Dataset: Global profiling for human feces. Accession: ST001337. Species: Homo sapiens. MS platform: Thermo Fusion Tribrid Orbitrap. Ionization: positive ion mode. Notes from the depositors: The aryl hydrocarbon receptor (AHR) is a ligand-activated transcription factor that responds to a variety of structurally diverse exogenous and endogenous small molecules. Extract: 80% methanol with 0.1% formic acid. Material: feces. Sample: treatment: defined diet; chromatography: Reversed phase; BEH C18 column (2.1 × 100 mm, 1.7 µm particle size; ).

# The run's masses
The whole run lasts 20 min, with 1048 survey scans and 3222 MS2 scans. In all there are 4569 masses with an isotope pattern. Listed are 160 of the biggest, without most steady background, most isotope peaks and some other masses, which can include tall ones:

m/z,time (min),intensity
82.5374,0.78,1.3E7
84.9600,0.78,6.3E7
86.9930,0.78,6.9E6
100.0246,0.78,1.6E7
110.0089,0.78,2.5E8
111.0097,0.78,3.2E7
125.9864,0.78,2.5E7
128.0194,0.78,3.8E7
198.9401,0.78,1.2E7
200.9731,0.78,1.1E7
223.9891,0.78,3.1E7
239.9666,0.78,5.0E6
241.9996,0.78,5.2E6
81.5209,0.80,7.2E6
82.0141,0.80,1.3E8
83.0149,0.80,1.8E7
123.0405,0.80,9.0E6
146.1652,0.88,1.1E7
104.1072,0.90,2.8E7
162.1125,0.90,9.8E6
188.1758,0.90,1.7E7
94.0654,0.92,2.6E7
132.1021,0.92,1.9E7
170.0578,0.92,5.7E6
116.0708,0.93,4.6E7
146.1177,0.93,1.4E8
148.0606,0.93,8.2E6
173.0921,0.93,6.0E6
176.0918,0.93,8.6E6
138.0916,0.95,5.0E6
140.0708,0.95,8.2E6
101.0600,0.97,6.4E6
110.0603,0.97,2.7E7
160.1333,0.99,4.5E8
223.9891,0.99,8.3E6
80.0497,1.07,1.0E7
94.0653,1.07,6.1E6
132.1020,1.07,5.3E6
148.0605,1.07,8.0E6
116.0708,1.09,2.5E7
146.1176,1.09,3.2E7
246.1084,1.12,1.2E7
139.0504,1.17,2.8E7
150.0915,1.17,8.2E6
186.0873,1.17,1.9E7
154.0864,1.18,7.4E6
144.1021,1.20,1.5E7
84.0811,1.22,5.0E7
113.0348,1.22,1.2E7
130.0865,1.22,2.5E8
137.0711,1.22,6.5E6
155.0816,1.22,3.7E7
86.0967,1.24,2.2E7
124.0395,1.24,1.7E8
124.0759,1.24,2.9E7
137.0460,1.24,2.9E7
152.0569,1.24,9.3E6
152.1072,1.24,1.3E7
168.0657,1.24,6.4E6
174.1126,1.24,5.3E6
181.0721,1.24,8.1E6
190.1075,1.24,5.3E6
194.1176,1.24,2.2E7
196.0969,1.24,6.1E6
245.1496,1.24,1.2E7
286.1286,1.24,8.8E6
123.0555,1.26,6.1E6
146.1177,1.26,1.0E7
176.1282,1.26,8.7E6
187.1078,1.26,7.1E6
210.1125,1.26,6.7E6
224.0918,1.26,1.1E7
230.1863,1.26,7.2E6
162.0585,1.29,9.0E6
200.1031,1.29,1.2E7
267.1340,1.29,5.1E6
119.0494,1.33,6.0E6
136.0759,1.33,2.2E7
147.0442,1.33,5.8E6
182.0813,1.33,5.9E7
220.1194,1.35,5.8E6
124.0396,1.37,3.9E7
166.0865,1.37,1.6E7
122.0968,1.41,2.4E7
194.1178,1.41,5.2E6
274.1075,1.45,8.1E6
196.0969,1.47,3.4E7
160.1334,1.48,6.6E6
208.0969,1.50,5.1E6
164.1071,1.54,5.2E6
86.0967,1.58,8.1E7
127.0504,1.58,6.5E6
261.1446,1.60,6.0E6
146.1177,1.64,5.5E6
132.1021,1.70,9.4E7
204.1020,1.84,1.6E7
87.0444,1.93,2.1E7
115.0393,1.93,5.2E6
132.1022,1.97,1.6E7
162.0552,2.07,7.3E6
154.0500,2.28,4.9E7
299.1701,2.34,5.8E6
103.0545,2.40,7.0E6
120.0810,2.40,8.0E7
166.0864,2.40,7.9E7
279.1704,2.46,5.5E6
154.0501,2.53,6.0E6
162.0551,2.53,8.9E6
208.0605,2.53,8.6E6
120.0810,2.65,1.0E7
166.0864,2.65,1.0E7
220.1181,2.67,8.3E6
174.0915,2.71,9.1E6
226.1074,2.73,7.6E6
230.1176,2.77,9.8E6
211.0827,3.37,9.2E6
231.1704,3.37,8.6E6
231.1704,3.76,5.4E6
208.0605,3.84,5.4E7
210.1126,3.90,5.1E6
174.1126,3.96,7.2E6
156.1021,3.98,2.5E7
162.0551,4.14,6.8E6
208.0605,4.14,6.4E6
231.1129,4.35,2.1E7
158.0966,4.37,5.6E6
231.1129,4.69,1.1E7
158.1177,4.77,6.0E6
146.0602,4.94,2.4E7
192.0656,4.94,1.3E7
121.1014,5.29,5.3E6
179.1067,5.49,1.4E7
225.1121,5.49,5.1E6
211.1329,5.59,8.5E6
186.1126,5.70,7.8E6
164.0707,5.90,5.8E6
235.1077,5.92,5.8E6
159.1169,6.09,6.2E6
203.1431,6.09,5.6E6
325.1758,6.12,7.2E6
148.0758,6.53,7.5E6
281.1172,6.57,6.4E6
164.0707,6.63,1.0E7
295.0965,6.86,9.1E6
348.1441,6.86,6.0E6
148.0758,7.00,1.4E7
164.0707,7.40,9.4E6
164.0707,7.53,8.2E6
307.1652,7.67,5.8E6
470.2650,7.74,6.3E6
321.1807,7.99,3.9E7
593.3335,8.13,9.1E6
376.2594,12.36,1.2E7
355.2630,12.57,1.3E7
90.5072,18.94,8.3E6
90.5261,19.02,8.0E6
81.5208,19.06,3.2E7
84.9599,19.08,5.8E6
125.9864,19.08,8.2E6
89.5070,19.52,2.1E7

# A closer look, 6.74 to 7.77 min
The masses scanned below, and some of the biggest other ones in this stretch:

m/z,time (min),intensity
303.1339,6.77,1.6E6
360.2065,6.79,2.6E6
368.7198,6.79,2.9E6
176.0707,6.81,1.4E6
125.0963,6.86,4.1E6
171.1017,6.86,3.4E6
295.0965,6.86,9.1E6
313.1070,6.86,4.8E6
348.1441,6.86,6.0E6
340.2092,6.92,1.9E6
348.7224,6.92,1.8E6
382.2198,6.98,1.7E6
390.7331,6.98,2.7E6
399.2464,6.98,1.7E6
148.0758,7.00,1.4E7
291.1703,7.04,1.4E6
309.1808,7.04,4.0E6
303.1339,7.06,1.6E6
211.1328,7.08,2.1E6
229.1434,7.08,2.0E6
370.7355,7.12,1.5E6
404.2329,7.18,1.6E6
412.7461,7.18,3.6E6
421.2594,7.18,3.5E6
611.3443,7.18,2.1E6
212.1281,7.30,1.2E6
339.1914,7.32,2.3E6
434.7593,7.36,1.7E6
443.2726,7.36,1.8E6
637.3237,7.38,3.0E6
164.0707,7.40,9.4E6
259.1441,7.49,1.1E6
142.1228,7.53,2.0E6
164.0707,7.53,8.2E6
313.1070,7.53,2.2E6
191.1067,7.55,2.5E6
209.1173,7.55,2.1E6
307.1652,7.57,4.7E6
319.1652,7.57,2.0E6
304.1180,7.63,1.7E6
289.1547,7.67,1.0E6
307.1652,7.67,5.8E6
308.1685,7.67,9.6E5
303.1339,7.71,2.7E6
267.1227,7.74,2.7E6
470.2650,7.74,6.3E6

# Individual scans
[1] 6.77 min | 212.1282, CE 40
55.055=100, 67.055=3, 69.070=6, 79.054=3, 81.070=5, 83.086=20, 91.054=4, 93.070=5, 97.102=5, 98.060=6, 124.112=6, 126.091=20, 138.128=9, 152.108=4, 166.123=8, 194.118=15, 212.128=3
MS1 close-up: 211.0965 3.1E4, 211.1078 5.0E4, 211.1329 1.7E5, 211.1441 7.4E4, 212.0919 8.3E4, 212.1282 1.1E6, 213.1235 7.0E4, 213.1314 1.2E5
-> Ion formula C11H18NO3+; adduct and structure open.
Annotated peaks: 212.128 C11H18NO3+ precursor | 194.118 C11H16NO2+ loss of H2O | 166.123 C10H16NO+ loss of CH2O2 | 138.128 C9H16N+ loss of C2H2O3 | 126.091 C7H12NO+ loss of C4H6O2 | 124.112 C8H14N+ loss of C3H4O3 | 98.060 C5H8NO+ | 97.102 C7H13+ | 93.070 C7H9+ | 83.086 C6H11+ | 81.070 C6H9+ | 69.070 C5H9+ | 55.055 C4H7+

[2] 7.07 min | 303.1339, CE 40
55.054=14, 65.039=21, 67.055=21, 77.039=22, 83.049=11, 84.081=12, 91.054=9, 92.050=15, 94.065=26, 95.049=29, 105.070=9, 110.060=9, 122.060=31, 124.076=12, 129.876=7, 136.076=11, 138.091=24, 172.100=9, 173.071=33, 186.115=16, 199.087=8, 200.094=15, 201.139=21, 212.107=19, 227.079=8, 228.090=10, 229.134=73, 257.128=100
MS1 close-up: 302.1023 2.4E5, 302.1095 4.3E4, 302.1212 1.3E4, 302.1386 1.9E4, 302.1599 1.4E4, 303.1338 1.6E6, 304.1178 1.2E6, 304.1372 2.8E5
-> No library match. Candidate ion formulas, none certain: C16H19N2O4+, score 0.86. Top candidate: [M+H]+ of C16H18N2O4. If C16H19N2O4+: peaks explained: 257.128 C15H17N2O2+, 229.134 C14H17N2O+, 212.107 C14H14NO+, 201.139 C13H17N2+, 199.087 C12H11N2O+, 173.071 C10H9N2O+, 138.091 C8H12NO+, 136.076 C8H10NO+, 124.076 C7H10NO+, 122.060 C7H8NO+, 110.060 C6H8NO+, 105.070 C8H9+, 95.049 C6H7O+, 94.065 C6H8N+, 92.050 C6H6N+, 91.054 C7H7+, 84.081 C5H10N+, 83.049 C5H7O+, 77.039 C6H5+, 67.055 C5H7+, 65.039 C5H5+, 55.054 C4H7+. Mass differences fit CH2O2 to 257.128, C2H2O3 to 229.134.

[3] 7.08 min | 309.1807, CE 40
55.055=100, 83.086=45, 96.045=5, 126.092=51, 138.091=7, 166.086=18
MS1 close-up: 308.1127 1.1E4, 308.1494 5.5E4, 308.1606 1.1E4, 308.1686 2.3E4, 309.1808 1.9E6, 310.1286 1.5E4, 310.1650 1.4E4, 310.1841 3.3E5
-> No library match. Candidate ion formulas, none certain: C16H25N2O4+, score 0.90. Top candidate: [M+H]+ of C16H24N2O4. If C16H25N2O4+: assigned product ions: 166.086 C9H12NO2+, 138.091 C8H12NO+, 126.092 C7H12NO+, 96.045 C5H6NO+, 83.086 C6H11+, 55.055 C4H7+.

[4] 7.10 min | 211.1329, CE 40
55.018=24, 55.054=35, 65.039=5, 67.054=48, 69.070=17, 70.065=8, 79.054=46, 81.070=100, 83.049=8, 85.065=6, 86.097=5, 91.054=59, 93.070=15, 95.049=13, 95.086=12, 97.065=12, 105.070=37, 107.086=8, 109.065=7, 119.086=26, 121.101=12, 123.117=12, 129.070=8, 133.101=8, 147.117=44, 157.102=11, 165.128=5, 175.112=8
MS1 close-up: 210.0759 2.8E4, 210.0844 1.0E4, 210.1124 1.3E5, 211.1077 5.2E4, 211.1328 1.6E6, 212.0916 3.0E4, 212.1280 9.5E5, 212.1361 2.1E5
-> Likely the lipid FA 12:2;O2 (C12H20O4, [M+H-H2O]+). This ion alone may not settle the call.
Annotated peaks: 175.112 C12H15O+ loss of 2 H2O | 165.128 C11H17O+ loss of CH2O2 | 157.102 C12H13+ loss of 3 H2O | 147.117 C11H15+ loss of CH2O2 + H2O | 133.101 C10H13+ loss of C2H6O3 | 129.070 C10H9+ | 123.117 C9H15+ loss of C3H4O3 | 121.101 C9H13+ loss of C3H6O3 | 119.086 C9H11+ loss of C3H8O3 | 109.065 C7H9O+ | 107.086 C8H11+ | 105.070 C8H9+ | 97.065 C6H9O+ | 95.086 C7H11+ | 95.049 C6H7O+ | 93.070 C7H9+ | 91.054 C7H7+ | 85.065 C5H9O+ | 83.049 C5H7O+ | 81.070 C6H9+ | 79.054 C6H7+ | 69.070 C5H9+ | 67.054 C5H7+ | 65.039 C5H5+ | 55.054 C4H7+ | 55.018 C3H3O+

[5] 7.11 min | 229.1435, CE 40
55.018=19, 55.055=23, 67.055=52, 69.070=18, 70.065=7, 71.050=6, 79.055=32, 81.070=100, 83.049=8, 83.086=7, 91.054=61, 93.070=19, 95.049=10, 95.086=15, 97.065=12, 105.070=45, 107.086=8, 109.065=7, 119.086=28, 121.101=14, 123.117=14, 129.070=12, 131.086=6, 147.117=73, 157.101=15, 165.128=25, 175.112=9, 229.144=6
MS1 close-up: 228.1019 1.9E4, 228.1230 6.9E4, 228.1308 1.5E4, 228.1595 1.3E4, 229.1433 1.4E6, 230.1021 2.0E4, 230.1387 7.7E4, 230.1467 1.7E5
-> Appears at about the same time as scan 4, and the two masses fit one molecule, C12H20O4, as [M+H-H2O]+ there and [M+H]+ here. FA 12:2;O2, C12H20O4, [M+H]+ (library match). Only the carbons, unsaturation and extra oxygens of the chain are known.
Annotated peaks: 229.144 C12H21O4+ precursor | 175.112 C12H15O+ loss of 3 H2O | 165.128 C11H17O+ loss of CH2O2 + H2O | 157.101 C12H13+ | 147.117 C11H15+ | 131.086 C10H11+ | 129.070 C10H9+ | 123.117 C9H15+ | 121.101 C9H13+ | 119.086 C9H11+ | 109.065 C7H9O+ | 107.086 C8H11+ | 105.070 C8H9+ | 97.065 C6H9O+ | 95.086 C7H11+ | 95.049 C6H7O+ | 93.070 C7H9+ | 91.054 C7H7+ | 83.086 C6H11+ | 83.049 C5H7O+ | 81.070 C6H9+ | 79.055 C6H7+ | 71.050 C4H7O+ | 69.070 C5H9+ | 67.055 C5H7+ | 55.055 C4H7+ | 55.018 C3H3O+

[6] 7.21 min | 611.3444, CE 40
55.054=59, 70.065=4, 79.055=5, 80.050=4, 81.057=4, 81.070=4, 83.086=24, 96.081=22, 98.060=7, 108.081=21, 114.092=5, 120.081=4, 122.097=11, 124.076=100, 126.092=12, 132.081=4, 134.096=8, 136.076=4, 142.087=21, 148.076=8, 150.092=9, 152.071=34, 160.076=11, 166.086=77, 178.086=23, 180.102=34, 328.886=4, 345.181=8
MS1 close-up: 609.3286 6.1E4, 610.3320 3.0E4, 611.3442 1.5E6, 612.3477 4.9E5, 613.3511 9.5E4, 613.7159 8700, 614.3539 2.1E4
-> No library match. Candidate ion formulas, none certain: C33H47N4O7+, score 0.19.

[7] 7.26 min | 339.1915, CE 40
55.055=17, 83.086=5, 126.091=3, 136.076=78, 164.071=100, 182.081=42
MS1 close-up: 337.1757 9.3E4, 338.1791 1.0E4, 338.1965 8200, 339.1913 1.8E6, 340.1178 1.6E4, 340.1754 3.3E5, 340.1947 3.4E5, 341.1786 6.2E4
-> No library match. Candidate ion formulas, none certain: C17H27N2O5+, score 0.87. Top candidate: [M+H]+ of C17H26N2O5. If C17H27N2O5+: peaks explained: 182.081 C9H12NO3+, 164.071 C9H10NO2+, 136.076 C8H10NO+, 83.086 C6H11+, 55.055 C4H7+.

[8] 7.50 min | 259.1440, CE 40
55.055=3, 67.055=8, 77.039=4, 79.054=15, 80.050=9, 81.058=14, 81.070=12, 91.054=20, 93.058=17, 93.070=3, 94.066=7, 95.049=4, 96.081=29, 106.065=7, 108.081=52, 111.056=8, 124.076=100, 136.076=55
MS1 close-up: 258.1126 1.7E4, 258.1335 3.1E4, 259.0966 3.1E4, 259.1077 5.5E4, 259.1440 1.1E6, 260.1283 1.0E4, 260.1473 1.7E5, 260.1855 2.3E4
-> Best ion formula, uncertain: C15H19N2O2+.
Annotated peaks: 136.076 C8H10NO+ | 124.076 C7H10NO+ | 111.056 C5H7N2O+ | 108.081 C7H10N+ | 106.065 C7H8N+ | 96.081 C6H10N+ | 94.066 C6H8N+ | 93.058 C6H7N+• | 91.054 C7H7+ | 81.070 C6H9+ | 80.050 C5H6N+ | 79.054 C6H7+ | 77.039 C6H5+ | 67.055 C5H7+

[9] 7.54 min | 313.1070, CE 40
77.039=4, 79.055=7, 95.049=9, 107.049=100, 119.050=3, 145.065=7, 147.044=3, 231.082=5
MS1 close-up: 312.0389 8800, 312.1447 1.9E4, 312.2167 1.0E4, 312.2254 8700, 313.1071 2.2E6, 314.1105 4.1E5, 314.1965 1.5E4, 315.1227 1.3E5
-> Likely formula C18H16O5 ([M+H]+, ion C18H17O5+).
Annotated peaks: 231.082 C17H11O+ | 145.065 C10H9O+ | 107.049 C7H7O+ | 95.049 C6H7O+ | 79.055 C6H7+

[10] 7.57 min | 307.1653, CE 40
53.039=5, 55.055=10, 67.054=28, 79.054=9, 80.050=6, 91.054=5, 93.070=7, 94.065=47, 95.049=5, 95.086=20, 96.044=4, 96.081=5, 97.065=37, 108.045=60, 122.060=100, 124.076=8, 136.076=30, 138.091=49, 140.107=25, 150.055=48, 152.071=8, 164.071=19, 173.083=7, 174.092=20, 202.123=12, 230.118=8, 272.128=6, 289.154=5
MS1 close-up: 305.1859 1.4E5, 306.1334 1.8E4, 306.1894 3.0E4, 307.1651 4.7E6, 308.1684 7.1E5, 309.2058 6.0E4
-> Likely formula C16H22N2O4 ([M+H]+, ion C16H23N2O4+).
Annotated peaks: 272.128 C16H18NO3+ loss of H2O + NH3 | 230.118 C14H16NO2+ loss of C2H7NO2 | 202.123 C13H16NO+ | 174.092 C11H12NO+ | 164.071 C9H10NO2+ | 152.071 C8H10NO2+ | 150.055 C8H8NO2+ | 140.107 C8H14NO+ | 138.091 C8H12NO+ | 136.076 C8H10NO+ | 124.076 C7H10NO+ | 122.060 C7H8NO+ | 108.045 C6H6NO+ | 97.065 C6H9O+ | 96.081 C6H10N+ | 96.044 C5H6NO+ | 95.086 C7H11+ | 95.049 C6H7O+ | 94.065 C6H8N+ | 93.070 C7H9+ | 91.054 C7H7+ | 80.050 C5H6N+ | 79.054 C6H7+ | 67.054 C5H7+ | 55.055 C4H7+ | 53.039 C4H5+

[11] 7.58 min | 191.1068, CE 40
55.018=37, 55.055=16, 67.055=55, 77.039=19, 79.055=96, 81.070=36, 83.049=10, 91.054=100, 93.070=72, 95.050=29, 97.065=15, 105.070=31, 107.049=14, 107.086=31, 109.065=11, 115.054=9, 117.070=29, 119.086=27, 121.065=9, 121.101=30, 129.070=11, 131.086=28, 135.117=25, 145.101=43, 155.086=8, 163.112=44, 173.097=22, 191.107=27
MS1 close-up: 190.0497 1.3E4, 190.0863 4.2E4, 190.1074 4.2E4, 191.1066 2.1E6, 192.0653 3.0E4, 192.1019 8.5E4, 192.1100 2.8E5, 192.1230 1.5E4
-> Ion formula C12H15O2+; adduct and structure open.
Annotated peaks: 191.107 C12H15O2+ precursor | 173.097 C12H13O+ loss of H2O | 163.112 C11H15O+ loss of CO | 155.086 C12H11+ loss of 2 H2O | 145.101 C11H13+ loss of CH2O2 | 135.117 C10H15+ loss of C2O2 | 131.086 C10H11+ loss of C2H4O2 | 129.070 C10H9+ loss of C2H6O2 | 121.101 C9H13+ loss of C3H2O2 | 121.065 C8H9O+ loss of C4H6O | 119.086 C9H11+ loss of C3H4O2 | 117.070 C9H9+ loss of C3H6O2 | 115.054 C9H7+ loss of C3H8O2 | 109.065 C7H9O+ loss of C5H6O | 107.086 C8H11+ loss of C4H4O2 | 107.049 C7H7O+ loss of C5H8O | 105.070 C8H9+ loss of C4H6O2 | 97.065 C6H9O+ loss of C6H6O | 95.050 C6H7O+ loss of C6H8O | 93.070 C7H9+ loss of C5H6O2 | 91.054 C7H7+ | 83.049 C5H7O+ | 81.070 C6H9+ | 79.055 C6H7+ | 77.039 C6H5+ | 67.055 C5H7+ | 55.055 C4H7+ | 55.018 C3H3O+

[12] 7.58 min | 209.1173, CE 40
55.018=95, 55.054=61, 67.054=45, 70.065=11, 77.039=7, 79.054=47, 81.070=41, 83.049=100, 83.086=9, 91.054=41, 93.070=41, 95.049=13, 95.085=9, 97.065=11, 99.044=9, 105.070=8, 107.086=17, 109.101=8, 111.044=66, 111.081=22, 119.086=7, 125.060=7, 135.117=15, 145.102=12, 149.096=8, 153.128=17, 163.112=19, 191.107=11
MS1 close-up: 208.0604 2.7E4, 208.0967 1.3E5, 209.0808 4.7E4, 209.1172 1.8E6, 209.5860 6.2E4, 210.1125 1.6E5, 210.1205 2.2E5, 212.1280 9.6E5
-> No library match. No formula scored well. Mass differences fit H2O to 191.107, CH2O2 to 163.112, CH2O2 + H2O to 145.102, C2H2O3 to 135.117.

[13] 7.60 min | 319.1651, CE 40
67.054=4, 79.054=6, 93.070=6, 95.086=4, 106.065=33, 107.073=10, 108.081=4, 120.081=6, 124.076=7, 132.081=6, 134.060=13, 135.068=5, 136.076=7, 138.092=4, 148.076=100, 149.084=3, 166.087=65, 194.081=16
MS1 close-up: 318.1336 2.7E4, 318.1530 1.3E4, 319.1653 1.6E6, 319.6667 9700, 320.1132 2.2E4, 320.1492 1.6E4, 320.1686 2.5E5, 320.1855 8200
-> Likely formula C17H22N2O4 ([M+H]+, ion C17H23N2O4+).
Annotated peaks: 194.081 C10H12NO3+ | 166.087 C9H12NO2+ | 148.076 C9H10NO+ | 138.092 C8H12NO+ | 136.076 C8H10NO+ | 134.060 C8H8NO+ | 132.081 C9H10N+ | 124.076 C7H10NO+ | 120.081 C8H10N+ | 107.073 C7H9N+• | 106.065 C7H8N+ | 95.086 C7H11+ | 93.070 C7H9+ | 79.054 C6H7+ | 67.054 C5H7+

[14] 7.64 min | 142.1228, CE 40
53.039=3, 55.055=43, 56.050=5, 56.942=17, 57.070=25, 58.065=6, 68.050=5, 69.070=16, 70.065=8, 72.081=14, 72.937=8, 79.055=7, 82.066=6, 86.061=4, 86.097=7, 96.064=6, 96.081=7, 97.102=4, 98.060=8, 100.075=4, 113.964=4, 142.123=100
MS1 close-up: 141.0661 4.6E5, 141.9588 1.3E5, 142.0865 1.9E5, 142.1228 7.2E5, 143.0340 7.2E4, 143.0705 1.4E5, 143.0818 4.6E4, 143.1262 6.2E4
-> Ion formula C8H16NO+; adduct and structure open.
Annotated peaks: 142.123 C8H16NO+ precursor | 100.075 C5H10NO+ loss of C3H6 | 98.060 C5H8NO+ loss of C3H8 | 97.102 C7H13+ loss of CH3NO | 96.081 C6H10N+ loss of C2H6O | 86.097 C5H12N+ loss of C3H4O | 86.061 C4H8NO+ loss of C4H8 | 82.066 C5H8N+ loss of C3H8O | 79.055 C6H7+ | 72.081 C4H10N+ loss of C4H6O | 70.065 C4H8N+ loss of C4H8O | 69.070 C5H9+ loss of C3H7NO | 68.050 C4H6N+ loss of C4H10O | 58.065 C3H8N+ loss of C5H8O | 57.070 C4H9+ loss of C4H7NO | 56.050 C3H6N+ loss of C5H10O | 55.055 C4H7+ loss of C4H9NO | 53.039 C4H5+ loss of C4H11NO

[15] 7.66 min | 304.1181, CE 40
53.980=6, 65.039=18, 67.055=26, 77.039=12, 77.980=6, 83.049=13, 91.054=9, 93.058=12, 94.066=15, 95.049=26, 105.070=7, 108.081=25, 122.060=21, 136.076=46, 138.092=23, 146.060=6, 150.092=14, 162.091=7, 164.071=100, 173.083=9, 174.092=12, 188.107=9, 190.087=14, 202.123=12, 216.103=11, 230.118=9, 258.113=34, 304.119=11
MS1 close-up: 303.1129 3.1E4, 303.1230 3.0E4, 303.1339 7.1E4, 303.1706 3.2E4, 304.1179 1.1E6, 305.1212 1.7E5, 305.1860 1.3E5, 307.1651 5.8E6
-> Best ion formula, uncertain: C16H18NO5+.
Annotated peaks: 304.119 C16H18NO5+ precursor | 258.113 C15H16NO3+ loss of CH2O2 | 230.118 C14H16NO2+ loss of C2H2O3 | 216.103 C13H14NO2+ loss of C3H4O3 | 202.123 C13H16NO+ | 190.087 C11H12NO2+ | 188.107 C12H14NO+ | 174.092 C11H12NO+ | 164.071 C9H10NO2+ | 162.091 C10H12NO+ | 150.092 C9H12NO+ | 146.060 C9H8NO+ | 138.092 C8H12NO+ | 136.076 C8H10NO+ | 122.060 C7H8NO+ | 108.081 C7H10N+ | 105.070 C8H9+ | 95.049 C6H7O+ | 94.066 C6H8N+ | 93.058 C6H7N+• | 91.054 C7H7+ | 83.049 C5H7O+ | 77.039 C6H5+ | 67.055 C5H7+ | 65.039 C5H5+

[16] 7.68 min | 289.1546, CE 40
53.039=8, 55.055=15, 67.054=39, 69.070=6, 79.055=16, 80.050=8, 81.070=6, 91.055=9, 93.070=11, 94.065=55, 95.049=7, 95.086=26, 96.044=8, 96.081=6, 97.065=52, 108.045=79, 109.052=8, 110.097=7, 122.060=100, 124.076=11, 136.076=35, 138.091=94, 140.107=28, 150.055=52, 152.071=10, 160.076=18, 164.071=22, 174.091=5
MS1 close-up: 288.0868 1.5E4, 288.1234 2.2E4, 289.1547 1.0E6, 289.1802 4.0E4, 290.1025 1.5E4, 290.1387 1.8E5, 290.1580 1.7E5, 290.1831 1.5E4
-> Best ion formula, uncertain: C16H21N2O3+.
Annotated peaks: 174.091 C11H12NO+ | 164.071 C9H10NO2+ | 160.076 C10H10NO+ | 152.071 C8H10NO2+ | 150.055 C8H8NO2+ | 140.107 C8H14NO+ | 138.091 C8H12NO+ | 136.076 C8H10NO+ | 124.076 C7H10NO+ | 122.060 C7H8NO+ | 110.097 C7H12N+ | 108.045 C6H6NO+ | 97.065 C6H9O+ | 96.081 C6H10N+ | 96.044 C5H6NO+ | 95.086 C7H11+ | 95.049 C6H7O+ | 94.065 C6H8N+ | 93.070 C7H9+ | 91.055 C7H7+ | 81.070 C6H9+ | 80.050 C5H6N+ | 79.055 C6H7+ | 69.070 C5H9+ | 67.054 C5H7+ | 55.055 C4H7+ | 53.039 C4H5+

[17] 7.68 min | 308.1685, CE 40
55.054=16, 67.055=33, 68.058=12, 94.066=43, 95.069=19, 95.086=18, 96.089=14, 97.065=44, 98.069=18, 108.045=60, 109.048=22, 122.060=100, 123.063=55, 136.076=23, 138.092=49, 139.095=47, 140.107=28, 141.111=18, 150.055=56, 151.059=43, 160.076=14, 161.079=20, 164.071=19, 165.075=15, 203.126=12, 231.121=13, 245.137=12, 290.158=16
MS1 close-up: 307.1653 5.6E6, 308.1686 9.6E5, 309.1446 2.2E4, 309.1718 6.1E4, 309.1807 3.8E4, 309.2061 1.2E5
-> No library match. Candidate ion formulas, none certain: C17H26NO2S+, score 0.21. Mass differences fit H2O to 290.158.

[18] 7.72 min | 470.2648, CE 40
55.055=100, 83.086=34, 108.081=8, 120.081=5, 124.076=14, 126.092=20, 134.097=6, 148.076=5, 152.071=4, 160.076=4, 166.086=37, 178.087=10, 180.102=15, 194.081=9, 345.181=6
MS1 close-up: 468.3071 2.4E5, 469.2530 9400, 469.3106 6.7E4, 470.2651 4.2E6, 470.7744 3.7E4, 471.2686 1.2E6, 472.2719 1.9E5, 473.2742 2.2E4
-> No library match. Candidate ion formulas, none certain: C26H36N3O5+, score 0.10.

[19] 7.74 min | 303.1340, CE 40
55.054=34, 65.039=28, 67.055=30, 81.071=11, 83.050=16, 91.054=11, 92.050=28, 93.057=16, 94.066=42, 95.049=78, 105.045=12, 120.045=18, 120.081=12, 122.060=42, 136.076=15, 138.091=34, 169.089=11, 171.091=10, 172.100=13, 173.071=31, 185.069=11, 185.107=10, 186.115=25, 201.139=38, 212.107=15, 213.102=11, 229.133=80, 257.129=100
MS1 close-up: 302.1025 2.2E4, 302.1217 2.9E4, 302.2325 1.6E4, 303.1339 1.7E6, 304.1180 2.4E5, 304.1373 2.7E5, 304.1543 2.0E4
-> Likely formula C16H18N2O4 ([M+H]+, ion C16H19N2O4+).
Annotated peaks: 257.129 C15H17N2O2+ loss of CH2O2 | 229.133 C14H17N2O+ loss of C2H2O3 | 212.107 C14H14NO+ loss of C2H5NO3 | 201.139 C13H17N2+ | 186.115 C12H14N2+• | 185.107 C12H13N2+ | 185.069 C8H11NO4+• | 173.071 C10H9N2O+ | 172.100 C11H12N2+• | 169.089 C12H11N+• | 138.091 C8H12NO+ | 136.076 C8H10NO+ | 122.060 C7H8NO+ | 120.081 C8H10N+ | 120.045 C7H6NO+ | 105.045 C6H5N2+ | 95.049 C6H7O+ | 94.066 C6H8N+ | 93.057 C6H7N+• | 92.050 C6H6N+ | 91.054 C7H7+ | 83.050 C5H7O+ | 81.071 C6H9+ | 67.055 C5H7+ | 65.039 C5H5+ | 55.054 C4H7+

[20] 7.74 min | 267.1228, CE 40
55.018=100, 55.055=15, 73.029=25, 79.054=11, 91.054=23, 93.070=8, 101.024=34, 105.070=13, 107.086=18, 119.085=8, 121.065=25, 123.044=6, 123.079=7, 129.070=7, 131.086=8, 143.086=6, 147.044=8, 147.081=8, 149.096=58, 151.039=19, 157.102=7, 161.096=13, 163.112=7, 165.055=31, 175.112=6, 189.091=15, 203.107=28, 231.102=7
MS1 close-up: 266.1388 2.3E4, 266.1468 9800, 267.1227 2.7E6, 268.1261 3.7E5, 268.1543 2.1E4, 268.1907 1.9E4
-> Best ion formula, uncertain: C14H19O5+.
Annotated peaks: 231.102 C14H15O3+ loss of 2 H2O | 203.107 C13H15O2+ loss of CH2O2 + H2O | 189.091 C12H13O2+ loss of C2H6O3 | 175.112 C12H15O+ loss of C2H4O4 | 165.055 C9H9O3+ | 163.112 C11H15O+ | 161.096 C11H13O+ | 157.102 C12H13+ | 151.039 C8H7O3+ | 149.096 C10H13O+ | 147.081 C10H11O+ | 147.044 C9H7O2+ | 143.086 C11H11+ | 131.086 C10H11+ | 129.070 C10H9+ | 123.044 C7H7O2+ | 121.065 C8H9O+ | 119.085 C9H11+ | 107.086 C8H11+ | 105.070 C8H9+ | 101.024 C4H5O3+ | 93.070 C7H9+ | 91.054 C7H7+ | 79.054 C6H7+ | 73.029 C3H5O2+ | 55.055 C4H7+ | 55.018 C3H3O+

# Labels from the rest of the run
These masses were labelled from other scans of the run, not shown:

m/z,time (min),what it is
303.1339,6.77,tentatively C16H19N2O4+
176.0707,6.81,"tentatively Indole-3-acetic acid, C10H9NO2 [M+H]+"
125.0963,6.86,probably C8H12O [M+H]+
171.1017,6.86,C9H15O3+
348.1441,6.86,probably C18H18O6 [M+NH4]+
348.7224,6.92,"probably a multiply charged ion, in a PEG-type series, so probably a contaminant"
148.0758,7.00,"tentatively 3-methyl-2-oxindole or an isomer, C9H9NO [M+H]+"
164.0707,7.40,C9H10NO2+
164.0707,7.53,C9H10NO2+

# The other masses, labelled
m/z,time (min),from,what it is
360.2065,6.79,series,"likely an ethoxylated polymer, in a series 44.026 Da apart in neutral mass"
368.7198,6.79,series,"likely an ethoxylated polymer, in a series 44.026 Da apart in neutral mass"
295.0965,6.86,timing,probably [M+H-2H2O]+ of the molecule that gives 348.1441 (C18H18O6)
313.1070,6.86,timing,probably [M+H-H2O]+ of the molecule that gives 348.1441 (C18H18O6)
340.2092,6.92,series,"likely an ethoxylated polymer, in a series 44.026 Da apart in neutral mass"
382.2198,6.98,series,"likely an ethoxylated polymer, in a series 44.026 Da apart in neutral mass"
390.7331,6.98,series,"likely an ethoxylated polymer, in a series 44.026 Da apart in neutral mass"
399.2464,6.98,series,"likely an ethoxylated polymer, in a series 44.026 Da apart in neutral mass"
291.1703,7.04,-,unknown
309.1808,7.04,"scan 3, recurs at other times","unknown (perhaps background, or a peak's tail)"
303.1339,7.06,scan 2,unknown
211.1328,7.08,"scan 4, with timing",probably [M+H-H2O]+ of the molecule that gives 229.1434 (putatively FA 12:2;O2)
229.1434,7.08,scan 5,"putatively FA 12:2;O2, C12H20O4 [M+H]+"
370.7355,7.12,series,"likely an ethoxylated polymer, in a series 44.026 Da apart in neutral mass"
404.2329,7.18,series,"likely an ethoxylated polymer, in a series 44.026 Da apart in neutral mass"
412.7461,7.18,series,"likely an ethoxylated polymer, in a series 44.026 Da apart in neutral mass"
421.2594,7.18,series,"likely an ethoxylated polymer, in a series 44.026 Da apart in neutral mass"
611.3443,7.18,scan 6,unknown
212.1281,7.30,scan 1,C11H18NO3+
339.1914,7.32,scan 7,unknown
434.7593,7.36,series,"likely an ethoxylated polymer, in a series 44.026 Da apart in neutral mass"
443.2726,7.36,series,"likely an ethoxylated polymer, in a series 44.026 Da apart in neutral mass"
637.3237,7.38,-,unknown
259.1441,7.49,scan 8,tentatively C15H19N2O2+
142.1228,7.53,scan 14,C8H16NO+
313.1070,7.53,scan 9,probably C18H16O5 [M+H]+
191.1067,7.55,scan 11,C12H15O2+
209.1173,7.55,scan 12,unknown
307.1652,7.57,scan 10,probably C16H22N2O4 [M+H]+
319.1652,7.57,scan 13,probably C17H22N2O4 [M+H]+
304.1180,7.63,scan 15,tentatively C16H18NO5+
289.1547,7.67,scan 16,tentatively C16H21N2O3+
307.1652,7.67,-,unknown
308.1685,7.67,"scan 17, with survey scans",probably an isotope peak of 307.1652
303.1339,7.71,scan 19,probably C16H18N2O4 [M+H]+
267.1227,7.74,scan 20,tentatively C14H19O5+
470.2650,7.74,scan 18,unknown

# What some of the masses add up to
- At 6.86 min, 3 masses probably come from one molecule, C18H18O6: 348.1441 [M+NH4]+, 313.1070 [M+H-H2O]+ and 295.0965 [M+H-2H2O]+.
- At 7.08 min, 2 masses probably come from one molecule, putatively FA 12:2;O2 (C12H20O4): 229.1434 [M+H]+ and 211.1328 [M+H-H2O]+.